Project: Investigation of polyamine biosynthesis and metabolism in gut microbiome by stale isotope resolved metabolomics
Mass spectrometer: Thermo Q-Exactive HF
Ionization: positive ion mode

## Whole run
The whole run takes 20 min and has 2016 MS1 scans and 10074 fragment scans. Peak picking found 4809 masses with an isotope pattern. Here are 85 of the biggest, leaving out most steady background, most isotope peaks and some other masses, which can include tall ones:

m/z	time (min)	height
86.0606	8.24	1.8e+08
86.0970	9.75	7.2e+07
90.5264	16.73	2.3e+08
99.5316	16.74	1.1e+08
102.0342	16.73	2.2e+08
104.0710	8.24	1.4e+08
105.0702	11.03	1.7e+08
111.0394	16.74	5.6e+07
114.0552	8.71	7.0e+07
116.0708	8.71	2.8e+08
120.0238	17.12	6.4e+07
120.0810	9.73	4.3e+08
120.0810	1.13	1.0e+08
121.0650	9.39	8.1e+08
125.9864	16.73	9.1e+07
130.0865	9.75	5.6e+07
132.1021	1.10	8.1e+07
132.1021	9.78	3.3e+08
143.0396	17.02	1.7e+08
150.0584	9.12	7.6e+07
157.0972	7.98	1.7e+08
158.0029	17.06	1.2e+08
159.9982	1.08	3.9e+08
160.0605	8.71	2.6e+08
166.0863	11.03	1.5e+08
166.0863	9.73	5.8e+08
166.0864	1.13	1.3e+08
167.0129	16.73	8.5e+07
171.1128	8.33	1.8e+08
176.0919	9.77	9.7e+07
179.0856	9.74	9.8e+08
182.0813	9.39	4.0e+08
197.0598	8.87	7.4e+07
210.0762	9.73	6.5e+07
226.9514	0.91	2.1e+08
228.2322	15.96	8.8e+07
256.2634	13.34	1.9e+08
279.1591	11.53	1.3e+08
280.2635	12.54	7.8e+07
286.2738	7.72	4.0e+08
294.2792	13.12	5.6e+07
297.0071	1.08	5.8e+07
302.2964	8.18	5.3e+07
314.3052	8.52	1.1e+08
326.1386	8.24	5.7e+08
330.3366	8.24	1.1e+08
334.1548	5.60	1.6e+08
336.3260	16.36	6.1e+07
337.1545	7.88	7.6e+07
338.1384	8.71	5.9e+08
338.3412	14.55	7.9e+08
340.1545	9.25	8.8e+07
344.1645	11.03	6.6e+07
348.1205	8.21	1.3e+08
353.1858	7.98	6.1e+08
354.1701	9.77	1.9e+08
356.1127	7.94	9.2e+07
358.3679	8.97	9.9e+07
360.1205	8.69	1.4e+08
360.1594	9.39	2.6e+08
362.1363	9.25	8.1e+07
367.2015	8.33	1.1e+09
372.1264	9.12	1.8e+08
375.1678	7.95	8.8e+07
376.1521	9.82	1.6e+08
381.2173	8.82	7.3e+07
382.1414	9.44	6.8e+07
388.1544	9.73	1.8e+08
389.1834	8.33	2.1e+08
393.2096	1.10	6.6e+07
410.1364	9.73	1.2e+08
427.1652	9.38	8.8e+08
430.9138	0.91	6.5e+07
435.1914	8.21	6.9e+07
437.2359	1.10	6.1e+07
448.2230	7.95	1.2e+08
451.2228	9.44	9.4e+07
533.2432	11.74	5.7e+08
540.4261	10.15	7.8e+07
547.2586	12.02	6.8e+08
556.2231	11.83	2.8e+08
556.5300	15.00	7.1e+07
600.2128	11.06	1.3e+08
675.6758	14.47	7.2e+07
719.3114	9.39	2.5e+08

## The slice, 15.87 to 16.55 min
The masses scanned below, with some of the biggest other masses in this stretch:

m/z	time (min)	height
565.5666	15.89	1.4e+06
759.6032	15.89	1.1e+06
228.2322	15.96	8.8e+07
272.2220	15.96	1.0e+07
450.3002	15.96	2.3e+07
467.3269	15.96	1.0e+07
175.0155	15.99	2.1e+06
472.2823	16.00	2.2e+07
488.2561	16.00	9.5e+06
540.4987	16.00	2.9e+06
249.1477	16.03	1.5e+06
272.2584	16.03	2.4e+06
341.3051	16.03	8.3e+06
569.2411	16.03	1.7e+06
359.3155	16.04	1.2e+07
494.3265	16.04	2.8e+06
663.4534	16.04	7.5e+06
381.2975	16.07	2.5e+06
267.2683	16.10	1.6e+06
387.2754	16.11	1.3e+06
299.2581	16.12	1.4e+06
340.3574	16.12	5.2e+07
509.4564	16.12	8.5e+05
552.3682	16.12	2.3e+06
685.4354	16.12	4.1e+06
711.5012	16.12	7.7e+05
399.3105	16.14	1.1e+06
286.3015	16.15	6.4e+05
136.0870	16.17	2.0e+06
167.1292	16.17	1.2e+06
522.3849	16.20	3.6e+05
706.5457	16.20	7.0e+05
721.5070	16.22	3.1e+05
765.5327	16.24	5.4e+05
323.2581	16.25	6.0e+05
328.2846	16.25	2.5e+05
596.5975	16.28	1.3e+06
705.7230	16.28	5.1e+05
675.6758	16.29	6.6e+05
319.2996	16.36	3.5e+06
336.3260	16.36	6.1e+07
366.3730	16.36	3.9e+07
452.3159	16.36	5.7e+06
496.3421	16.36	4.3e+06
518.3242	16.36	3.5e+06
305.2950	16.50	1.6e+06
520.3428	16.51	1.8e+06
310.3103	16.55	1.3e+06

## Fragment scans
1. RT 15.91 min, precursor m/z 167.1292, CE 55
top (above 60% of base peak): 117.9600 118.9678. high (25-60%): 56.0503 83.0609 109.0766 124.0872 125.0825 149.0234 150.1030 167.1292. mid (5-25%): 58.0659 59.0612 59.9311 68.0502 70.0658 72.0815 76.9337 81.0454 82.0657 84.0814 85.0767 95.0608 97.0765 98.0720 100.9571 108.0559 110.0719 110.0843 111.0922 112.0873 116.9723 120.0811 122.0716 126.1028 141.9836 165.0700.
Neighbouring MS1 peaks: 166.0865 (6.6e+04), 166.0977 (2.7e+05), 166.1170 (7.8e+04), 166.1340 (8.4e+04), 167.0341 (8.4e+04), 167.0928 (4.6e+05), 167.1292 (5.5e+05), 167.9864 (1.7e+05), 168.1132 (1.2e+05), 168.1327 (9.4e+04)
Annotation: Tentative composition C8H15N4+.
Peak assignments:
- 56.0503 = C3H6N+
- 58.0659 = C3H8N+
- 59.0612 = C2H7N2+
- 68.0502 = C4H6N+
- 70.0658 = C4H8N+
- 72.0815 = C4H10N+
- 81.0454 = C4H5N2+
- 82.0657 = C5H8N+
- 83.0609 = C4H7N2+
- 84.0814 = C5H10N+
- 85.0767 = C4H9N2+
- 95.0608 = C5H7N2+
- 97.0765 = C5H9N2+
- 98.0720 = C4H8N3+
- 108.0559 = C5H6N3+
- 109.0766 = C6H9N2+
- 110.0719 = C5H8N3+
- 111.0922 = C6H11N2+
- 112.0873 = C5H10N3+
- 122.0716 = C6H8N3+
- 124.0872 = C6H10N3+
- 125.0825 = C5H9N4+
- 126.1028 = C6H12N3+
- 150.1030 = C8H12N3+
- 167.1292 = precursor

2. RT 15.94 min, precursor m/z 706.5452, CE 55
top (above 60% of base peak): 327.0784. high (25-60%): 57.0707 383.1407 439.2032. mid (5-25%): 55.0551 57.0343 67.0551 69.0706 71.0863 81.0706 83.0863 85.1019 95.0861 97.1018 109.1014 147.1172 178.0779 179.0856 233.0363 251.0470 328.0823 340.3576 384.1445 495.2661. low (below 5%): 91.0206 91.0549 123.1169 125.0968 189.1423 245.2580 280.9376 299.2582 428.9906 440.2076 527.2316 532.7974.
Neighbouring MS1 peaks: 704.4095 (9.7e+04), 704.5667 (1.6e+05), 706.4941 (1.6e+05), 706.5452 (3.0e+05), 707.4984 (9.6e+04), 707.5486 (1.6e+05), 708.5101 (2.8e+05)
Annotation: Fragments with one fitting formula: 147.1172 C11H15+, 109.1014 C8H13+, 97.1018 C7H13+, 95.0861 C7H11+, 85.1019 C6H13+, 83.0863 C6H11+, 81.0706 C6H9+, 71.0863 C5H11+, 69.0706 C5H9+, 67.0551 C5H7+, 57.0343 C3H5O+.

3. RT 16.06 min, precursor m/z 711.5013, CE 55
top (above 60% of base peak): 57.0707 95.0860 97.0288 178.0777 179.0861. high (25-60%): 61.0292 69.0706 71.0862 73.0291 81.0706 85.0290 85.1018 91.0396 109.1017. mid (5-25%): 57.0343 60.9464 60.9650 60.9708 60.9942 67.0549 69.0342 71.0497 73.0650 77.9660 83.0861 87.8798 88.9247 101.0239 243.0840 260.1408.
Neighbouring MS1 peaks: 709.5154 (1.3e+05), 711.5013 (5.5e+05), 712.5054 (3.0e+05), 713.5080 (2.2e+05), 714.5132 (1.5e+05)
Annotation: Fragments with one fitting formula: 109.1017 C8H13+, 101.0239 C4H5O3+, 97.0288 C5H5O2+, 95.0860 C7H11+, 91.0396 C3H7O3+, 85.1018 C6H13+, 85.0290 C4H5O2+, 83.0861 C6H11+, 81.0706 C6H9+, 73.0650 C4H9O+, 73.0291 C3H5O2+, 71.0862 C5H11+, 71.0497 C4H7O+, 69.0706 C5H9+, 69.0342 C4H5O+, 67.0549 C5H7+, 61.0292 C2H5O2+, 57.0343 C3H5O+.

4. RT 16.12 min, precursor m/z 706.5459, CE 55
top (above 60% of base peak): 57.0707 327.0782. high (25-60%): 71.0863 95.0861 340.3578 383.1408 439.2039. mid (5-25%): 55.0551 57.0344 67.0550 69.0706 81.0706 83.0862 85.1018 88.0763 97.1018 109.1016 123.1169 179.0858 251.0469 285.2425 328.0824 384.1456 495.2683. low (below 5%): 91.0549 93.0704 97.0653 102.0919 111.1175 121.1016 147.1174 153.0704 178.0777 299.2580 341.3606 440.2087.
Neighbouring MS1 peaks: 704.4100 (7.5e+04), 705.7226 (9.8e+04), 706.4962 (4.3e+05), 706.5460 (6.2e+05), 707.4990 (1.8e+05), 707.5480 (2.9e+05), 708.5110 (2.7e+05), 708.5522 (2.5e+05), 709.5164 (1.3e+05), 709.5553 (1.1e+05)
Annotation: Fragments with one fitting formula: 123.1169 C9H15+, 109.1016 C8H13+, 97.1018 C7H13+, 95.0861 C7H11+, 88.0763 C4H10NO+, 85.1018 C6H13+, 83.0862 C6H11+, 81.0706 C6H9+, 71.0863 C5H11+, 69.0706 C5H9+, 67.0550 C5H7+.

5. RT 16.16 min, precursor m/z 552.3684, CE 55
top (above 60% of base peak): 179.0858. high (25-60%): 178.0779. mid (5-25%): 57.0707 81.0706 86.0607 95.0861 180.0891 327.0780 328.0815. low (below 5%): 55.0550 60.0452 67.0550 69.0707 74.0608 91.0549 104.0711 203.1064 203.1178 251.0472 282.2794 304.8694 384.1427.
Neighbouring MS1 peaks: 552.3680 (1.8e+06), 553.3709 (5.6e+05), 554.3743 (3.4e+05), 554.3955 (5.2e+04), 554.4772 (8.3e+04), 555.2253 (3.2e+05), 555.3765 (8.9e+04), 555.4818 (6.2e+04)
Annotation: Fragments with one fitting formula: 95.0861 C7H11+, 86.0607 C4H8NO+, 81.0706 C6H9+.

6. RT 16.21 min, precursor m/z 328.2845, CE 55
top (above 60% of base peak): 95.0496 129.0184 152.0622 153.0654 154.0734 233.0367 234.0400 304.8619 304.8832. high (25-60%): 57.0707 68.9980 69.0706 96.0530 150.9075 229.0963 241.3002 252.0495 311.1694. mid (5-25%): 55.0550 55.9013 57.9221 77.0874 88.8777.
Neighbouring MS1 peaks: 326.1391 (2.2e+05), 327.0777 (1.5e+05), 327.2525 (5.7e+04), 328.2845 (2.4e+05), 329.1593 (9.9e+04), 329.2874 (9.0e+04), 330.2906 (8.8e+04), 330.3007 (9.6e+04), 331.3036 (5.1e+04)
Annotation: Tentative composition C19H38NO3+. Much of the strong signal is not assigned to this ion.

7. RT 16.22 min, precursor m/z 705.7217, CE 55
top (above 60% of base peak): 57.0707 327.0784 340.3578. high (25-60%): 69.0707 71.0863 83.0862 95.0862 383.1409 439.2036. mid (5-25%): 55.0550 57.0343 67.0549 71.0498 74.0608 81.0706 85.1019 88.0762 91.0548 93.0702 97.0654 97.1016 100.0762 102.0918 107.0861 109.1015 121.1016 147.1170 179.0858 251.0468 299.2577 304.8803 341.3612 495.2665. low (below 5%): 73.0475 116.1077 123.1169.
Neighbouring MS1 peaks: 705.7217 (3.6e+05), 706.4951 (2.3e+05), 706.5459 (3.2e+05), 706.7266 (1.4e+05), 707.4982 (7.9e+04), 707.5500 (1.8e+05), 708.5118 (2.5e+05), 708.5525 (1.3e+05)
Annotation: Fragments with one fitting formula: 121.1016 C9H13+, 109.1015 C8H13+, 107.0861 C8H11+, 102.0918 C5H12NO+, 100.0762 C5H10NO+, 97.1016 C7H13+, 97.0654 C6H9O+, 95.0862 C7H11+, 93.0702 C7H9+, 91.0548 C7H7+, 88.0762 C4H10NO+, 85.1019 C6H13+, 83.0862 C6H11+, 81.0706 C6H9+, 74.0608 C3H8NO+, 71.0863 C5H11+, 71.0498 C4H7O+, 69.0707 C5H9+, 67.0549 C5H7+, 55.0550 C4H7+.

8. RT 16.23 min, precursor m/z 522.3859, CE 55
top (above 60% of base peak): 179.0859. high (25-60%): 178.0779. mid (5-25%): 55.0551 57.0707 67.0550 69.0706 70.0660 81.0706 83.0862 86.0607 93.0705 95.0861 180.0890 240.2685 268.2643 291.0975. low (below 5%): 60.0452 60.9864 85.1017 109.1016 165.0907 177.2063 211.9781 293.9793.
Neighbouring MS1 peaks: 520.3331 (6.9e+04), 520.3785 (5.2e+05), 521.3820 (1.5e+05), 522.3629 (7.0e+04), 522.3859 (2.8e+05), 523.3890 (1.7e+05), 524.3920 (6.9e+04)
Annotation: Fragments with one fitting formula: 95.0861 C7H11+, 93.0705 C7H9+, 86.0607 C4H8NO+, 83.0862 C6H11+, 81.0706 C6H9+, 70.0660 C4H8N+, 69.0706 C5H9+, 67.0550 C5H7+.

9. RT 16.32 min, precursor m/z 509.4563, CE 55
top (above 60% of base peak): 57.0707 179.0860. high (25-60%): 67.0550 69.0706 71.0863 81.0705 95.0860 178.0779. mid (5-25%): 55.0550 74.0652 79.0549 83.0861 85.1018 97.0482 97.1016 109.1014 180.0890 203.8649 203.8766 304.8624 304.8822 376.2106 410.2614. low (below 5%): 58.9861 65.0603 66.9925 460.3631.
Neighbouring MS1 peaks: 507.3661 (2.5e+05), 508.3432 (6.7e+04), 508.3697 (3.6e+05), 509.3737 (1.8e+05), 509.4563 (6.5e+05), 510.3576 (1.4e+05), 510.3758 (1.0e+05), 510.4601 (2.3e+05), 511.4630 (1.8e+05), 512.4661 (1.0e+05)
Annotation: Fragments with one fitting formula: 109.1014 C8H13+, 97.1016 C7H13+, 95.0860 C7H11+, 85.1018 C6H13+, 83.0861 C6H11+, 81.0705 C6H9+, 79.0549 C6H7+, 71.0863 C5H11+, 69.0706 C5H9+, 67.0550 C5H7+.

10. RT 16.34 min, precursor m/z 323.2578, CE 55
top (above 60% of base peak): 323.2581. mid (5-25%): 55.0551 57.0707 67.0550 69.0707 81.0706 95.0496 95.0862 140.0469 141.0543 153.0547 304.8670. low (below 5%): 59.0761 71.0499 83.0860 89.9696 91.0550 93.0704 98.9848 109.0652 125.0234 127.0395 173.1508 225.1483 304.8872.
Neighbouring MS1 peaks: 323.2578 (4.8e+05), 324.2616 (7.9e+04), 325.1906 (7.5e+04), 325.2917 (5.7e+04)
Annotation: Tentative composition C20H35O3+.
Peak assignments:
- 55.0551 = C4H7+
- 57.0707 = C4H9+
- 67.0550 = C5H7+
- 69.0707 = C5H9+
- 71.0499 = C4H7O+
- 81.0706 = C6H9+
- 83.0860 = C6H11+
- 91.0550 = C7H7+
- 93.0704 = C7H9+
- 95.0496 = C6H7O+
- 95.0862 = C7H11+
- 109.0652 = C7H9O+
- 125.0234 = C6H5O3+
- 127.0395 = C6H7O3+
- 140.0469 = C7H8O3+•
- 153.0547 = C8H9O3+
- 323.2581 = precursor

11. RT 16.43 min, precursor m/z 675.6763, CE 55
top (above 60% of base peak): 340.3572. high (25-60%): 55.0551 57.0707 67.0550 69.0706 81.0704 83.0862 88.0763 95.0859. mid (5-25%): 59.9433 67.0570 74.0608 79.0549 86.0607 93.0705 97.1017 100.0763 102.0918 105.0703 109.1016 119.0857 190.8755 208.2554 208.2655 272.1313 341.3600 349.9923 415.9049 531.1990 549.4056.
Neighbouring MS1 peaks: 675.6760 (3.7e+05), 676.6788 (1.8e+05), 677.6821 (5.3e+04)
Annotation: Tentative composition C44H87N2O2+.
Peak assignments:
- 55.0551 = C4H7+
- 57.0707 = C4H9+
- 67.0550 = C5H7+
- 69.0706 = C5H9+
- 74.0608 = C3H8NO+
- 79.0549 = C6H7+
- 81.0704 = C6H9+
- 83.0862 = C6H11+
- 86.0607 = C4H8NO+
- 88.0763 = C4H10NO+
- 93.0705 = C7H9+
- 95.0859 = C7H11+
- 97.1017 = C7H13+
- 100.0763 = C5H10NO+
- 102.0918 = C5H12NO+
- 105.0703 = C8H9+
- 109.1016 = C8H13+
- 119.0857 = C9H11+

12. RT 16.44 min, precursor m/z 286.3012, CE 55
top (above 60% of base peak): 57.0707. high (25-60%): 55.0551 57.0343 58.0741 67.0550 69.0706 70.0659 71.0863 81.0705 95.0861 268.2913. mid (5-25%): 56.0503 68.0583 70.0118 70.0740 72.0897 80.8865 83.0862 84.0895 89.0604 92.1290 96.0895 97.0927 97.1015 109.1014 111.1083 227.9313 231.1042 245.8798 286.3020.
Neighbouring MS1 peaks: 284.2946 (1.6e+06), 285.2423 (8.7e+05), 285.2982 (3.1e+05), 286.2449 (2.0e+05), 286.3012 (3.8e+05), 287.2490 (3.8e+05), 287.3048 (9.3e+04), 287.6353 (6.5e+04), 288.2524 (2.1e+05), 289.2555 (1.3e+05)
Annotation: Losses from the precursor: H2O to 268.2913. Fragments with one fitting formula: 83.0862 C6H11+, 81.0705 C6H9+, 71.0863 C5H11+, 70.0659 C4H8N+, 69.0706 C5H9+, 67.0550 C5H7+.

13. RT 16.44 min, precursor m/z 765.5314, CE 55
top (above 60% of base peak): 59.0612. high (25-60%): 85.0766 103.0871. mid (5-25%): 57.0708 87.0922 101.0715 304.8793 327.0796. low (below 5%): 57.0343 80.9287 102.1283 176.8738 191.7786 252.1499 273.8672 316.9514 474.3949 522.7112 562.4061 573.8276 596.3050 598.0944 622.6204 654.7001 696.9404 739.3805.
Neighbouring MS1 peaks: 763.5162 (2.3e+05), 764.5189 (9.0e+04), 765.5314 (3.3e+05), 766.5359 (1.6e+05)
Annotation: Fragments with one fitting formula: 103.0871 C4H11N2O+, 101.0715 C4H9N2O+, 87.0922 C4H11N2+, 85.0766 C4H9N2+, 59.0612 C2H7N2+.

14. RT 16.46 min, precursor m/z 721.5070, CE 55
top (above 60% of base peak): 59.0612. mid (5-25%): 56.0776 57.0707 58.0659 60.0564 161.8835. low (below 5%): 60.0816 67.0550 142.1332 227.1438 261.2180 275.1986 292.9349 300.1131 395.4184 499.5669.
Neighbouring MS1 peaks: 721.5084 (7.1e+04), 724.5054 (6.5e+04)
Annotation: Tentative composition C44H70N2O4P+. This ion alone may not settle the call.
Peak assignments:
- 57.0707 = C4H9+
- 58.0659 = C3H8N+
- 59.0612 = C2H7N2+
- 60.0816 = C3H10N+
- 67.0550 = C5H7+
- 227.1438 = C16H19O+

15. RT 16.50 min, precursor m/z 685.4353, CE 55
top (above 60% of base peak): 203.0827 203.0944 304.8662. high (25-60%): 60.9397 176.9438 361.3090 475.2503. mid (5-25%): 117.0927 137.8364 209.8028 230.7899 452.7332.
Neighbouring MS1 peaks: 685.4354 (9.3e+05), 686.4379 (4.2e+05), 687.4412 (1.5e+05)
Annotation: Tentative composition C42H63NaO4P+. This ion alone may not settle the call. Much of the strong signal is not assigned to this ion.

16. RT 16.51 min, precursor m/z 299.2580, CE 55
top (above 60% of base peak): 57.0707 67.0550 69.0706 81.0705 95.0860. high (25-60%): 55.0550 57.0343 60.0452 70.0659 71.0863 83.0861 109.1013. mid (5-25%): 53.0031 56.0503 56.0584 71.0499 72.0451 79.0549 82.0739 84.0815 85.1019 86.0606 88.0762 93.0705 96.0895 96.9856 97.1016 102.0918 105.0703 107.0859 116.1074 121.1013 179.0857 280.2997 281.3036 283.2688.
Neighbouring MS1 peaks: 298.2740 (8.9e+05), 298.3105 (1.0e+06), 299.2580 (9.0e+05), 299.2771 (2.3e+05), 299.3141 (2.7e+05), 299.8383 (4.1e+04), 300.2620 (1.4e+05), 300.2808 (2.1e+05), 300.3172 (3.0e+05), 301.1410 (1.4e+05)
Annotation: Fragments with one fitting formula: 109.1013 C8H13+, 97.1016 C7H13+, 95.0860 C7H11+, 93.0705 C7H9+, 88.0762 C4H10NO+, 86.0606 C4H8NO+, 85.1019 C6H13+, 84.0815 C5H10N+, 83.0861 C6H11+, 81.0705 C6H9+, 79.0549 C6H7+, 72.0451 C3H6NO+, 71.0863 C5H11+, 71.0499 C4H7O+, 70.0659 C4H8N+, 69.0706 C5H9+, 67.0550 C5H7+, 60.0452 C2H6NO+, 57.0707 C4H9+.

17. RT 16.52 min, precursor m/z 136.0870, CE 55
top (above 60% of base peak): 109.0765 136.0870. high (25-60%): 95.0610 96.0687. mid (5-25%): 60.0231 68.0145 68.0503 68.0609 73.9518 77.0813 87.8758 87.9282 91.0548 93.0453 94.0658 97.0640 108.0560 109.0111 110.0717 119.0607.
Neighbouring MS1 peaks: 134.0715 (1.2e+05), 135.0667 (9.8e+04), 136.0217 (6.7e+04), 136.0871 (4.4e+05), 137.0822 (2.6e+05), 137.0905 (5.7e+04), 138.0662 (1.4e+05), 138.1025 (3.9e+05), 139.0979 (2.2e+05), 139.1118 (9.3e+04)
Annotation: Ion formula C7H10N3+; adduct and structure open.
Peak assignments:
- 68.0503 = C4H6N+
- 93.0453 = C5H5N2+
- 94.0658 = C6H8N+
- 95.0610 = C5H7N2+
- 108.0560 = C5H6N3+
- 109.0765 = C6H9N2+
- 110.0717 = C5H8N3+
- 119.0607 = C7H7N2+
- 136.0870 = precursor

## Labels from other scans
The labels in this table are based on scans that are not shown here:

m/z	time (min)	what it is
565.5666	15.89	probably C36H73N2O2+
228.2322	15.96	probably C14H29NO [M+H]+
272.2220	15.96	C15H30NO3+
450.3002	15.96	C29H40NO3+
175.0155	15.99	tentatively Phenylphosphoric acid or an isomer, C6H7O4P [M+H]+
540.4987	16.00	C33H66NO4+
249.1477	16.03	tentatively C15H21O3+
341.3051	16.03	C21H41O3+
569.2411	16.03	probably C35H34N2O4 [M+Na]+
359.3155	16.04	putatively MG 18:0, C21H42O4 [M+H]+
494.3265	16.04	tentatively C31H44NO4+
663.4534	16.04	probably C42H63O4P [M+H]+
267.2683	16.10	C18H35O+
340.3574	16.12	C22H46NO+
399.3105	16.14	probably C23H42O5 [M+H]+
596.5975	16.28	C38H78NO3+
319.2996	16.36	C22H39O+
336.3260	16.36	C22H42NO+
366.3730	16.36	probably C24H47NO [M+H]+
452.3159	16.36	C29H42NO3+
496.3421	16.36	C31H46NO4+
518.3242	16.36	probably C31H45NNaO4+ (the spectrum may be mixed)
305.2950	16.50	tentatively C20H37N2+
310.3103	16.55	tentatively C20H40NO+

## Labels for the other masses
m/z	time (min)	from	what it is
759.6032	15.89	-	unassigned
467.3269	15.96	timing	probably [M+NH4]+ of the molecule that gives 450.3002 (C29H39NO3)
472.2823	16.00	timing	probably [M+Na]+ of the molecule that gives 450.3002 (C29H39NO3)
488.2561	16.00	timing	probably [M+K]+ of the molecule that gives 450.3002 (C29H39NO3)
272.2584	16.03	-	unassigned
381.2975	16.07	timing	probably [M+Na]+ of the molecule that gives 359.3155 (putatively MG 18:0)
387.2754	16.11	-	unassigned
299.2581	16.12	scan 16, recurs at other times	unassigned (perhaps background, or a peak's tail)
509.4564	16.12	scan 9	unassigned
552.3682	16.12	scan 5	unassigned
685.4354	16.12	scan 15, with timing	probably [M+Na]+ of the molecule that gives 663.4534 (C42H63O4P)
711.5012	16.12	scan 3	unassigned
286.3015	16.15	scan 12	unassigned
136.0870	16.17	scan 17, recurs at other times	C7H10N3+ (perhaps background, or a peak's tail)
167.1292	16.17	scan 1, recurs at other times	tentatively C8H15N4+ (perhaps background, or a peak's tail)
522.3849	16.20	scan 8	unassigned
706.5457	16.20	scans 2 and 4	unassigned
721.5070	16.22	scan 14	tentatively C44H70N2O4P+
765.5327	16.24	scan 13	unassigned
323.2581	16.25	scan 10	tentatively C20H35O3+
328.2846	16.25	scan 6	tentatively C19H38NO3+ (the spectrum may be mixed)
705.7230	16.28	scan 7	unassigned
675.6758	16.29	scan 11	tentatively C44H87N2O2+
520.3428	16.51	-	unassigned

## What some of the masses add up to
- At 15.96 min, 4 masses probably come from one molecule, C29H39NO3: 450.3002 [M+H]+, 472.2823 [M+Na]+, 467.3269 [M+NH4]+ and 488.2561 [M+K]+.
- At 16.04 min, 2 masses probably come from one molecule, putatively MG 18:0 (C21H42O4): 359.3155 [M+H]+ and 381.2975 [M+Na]+.
- At 16.04 min, 2 masses probably come from one molecule, C42H63O4P: 663.4534 [M+H]+ and 685.4354 [M+Na]+.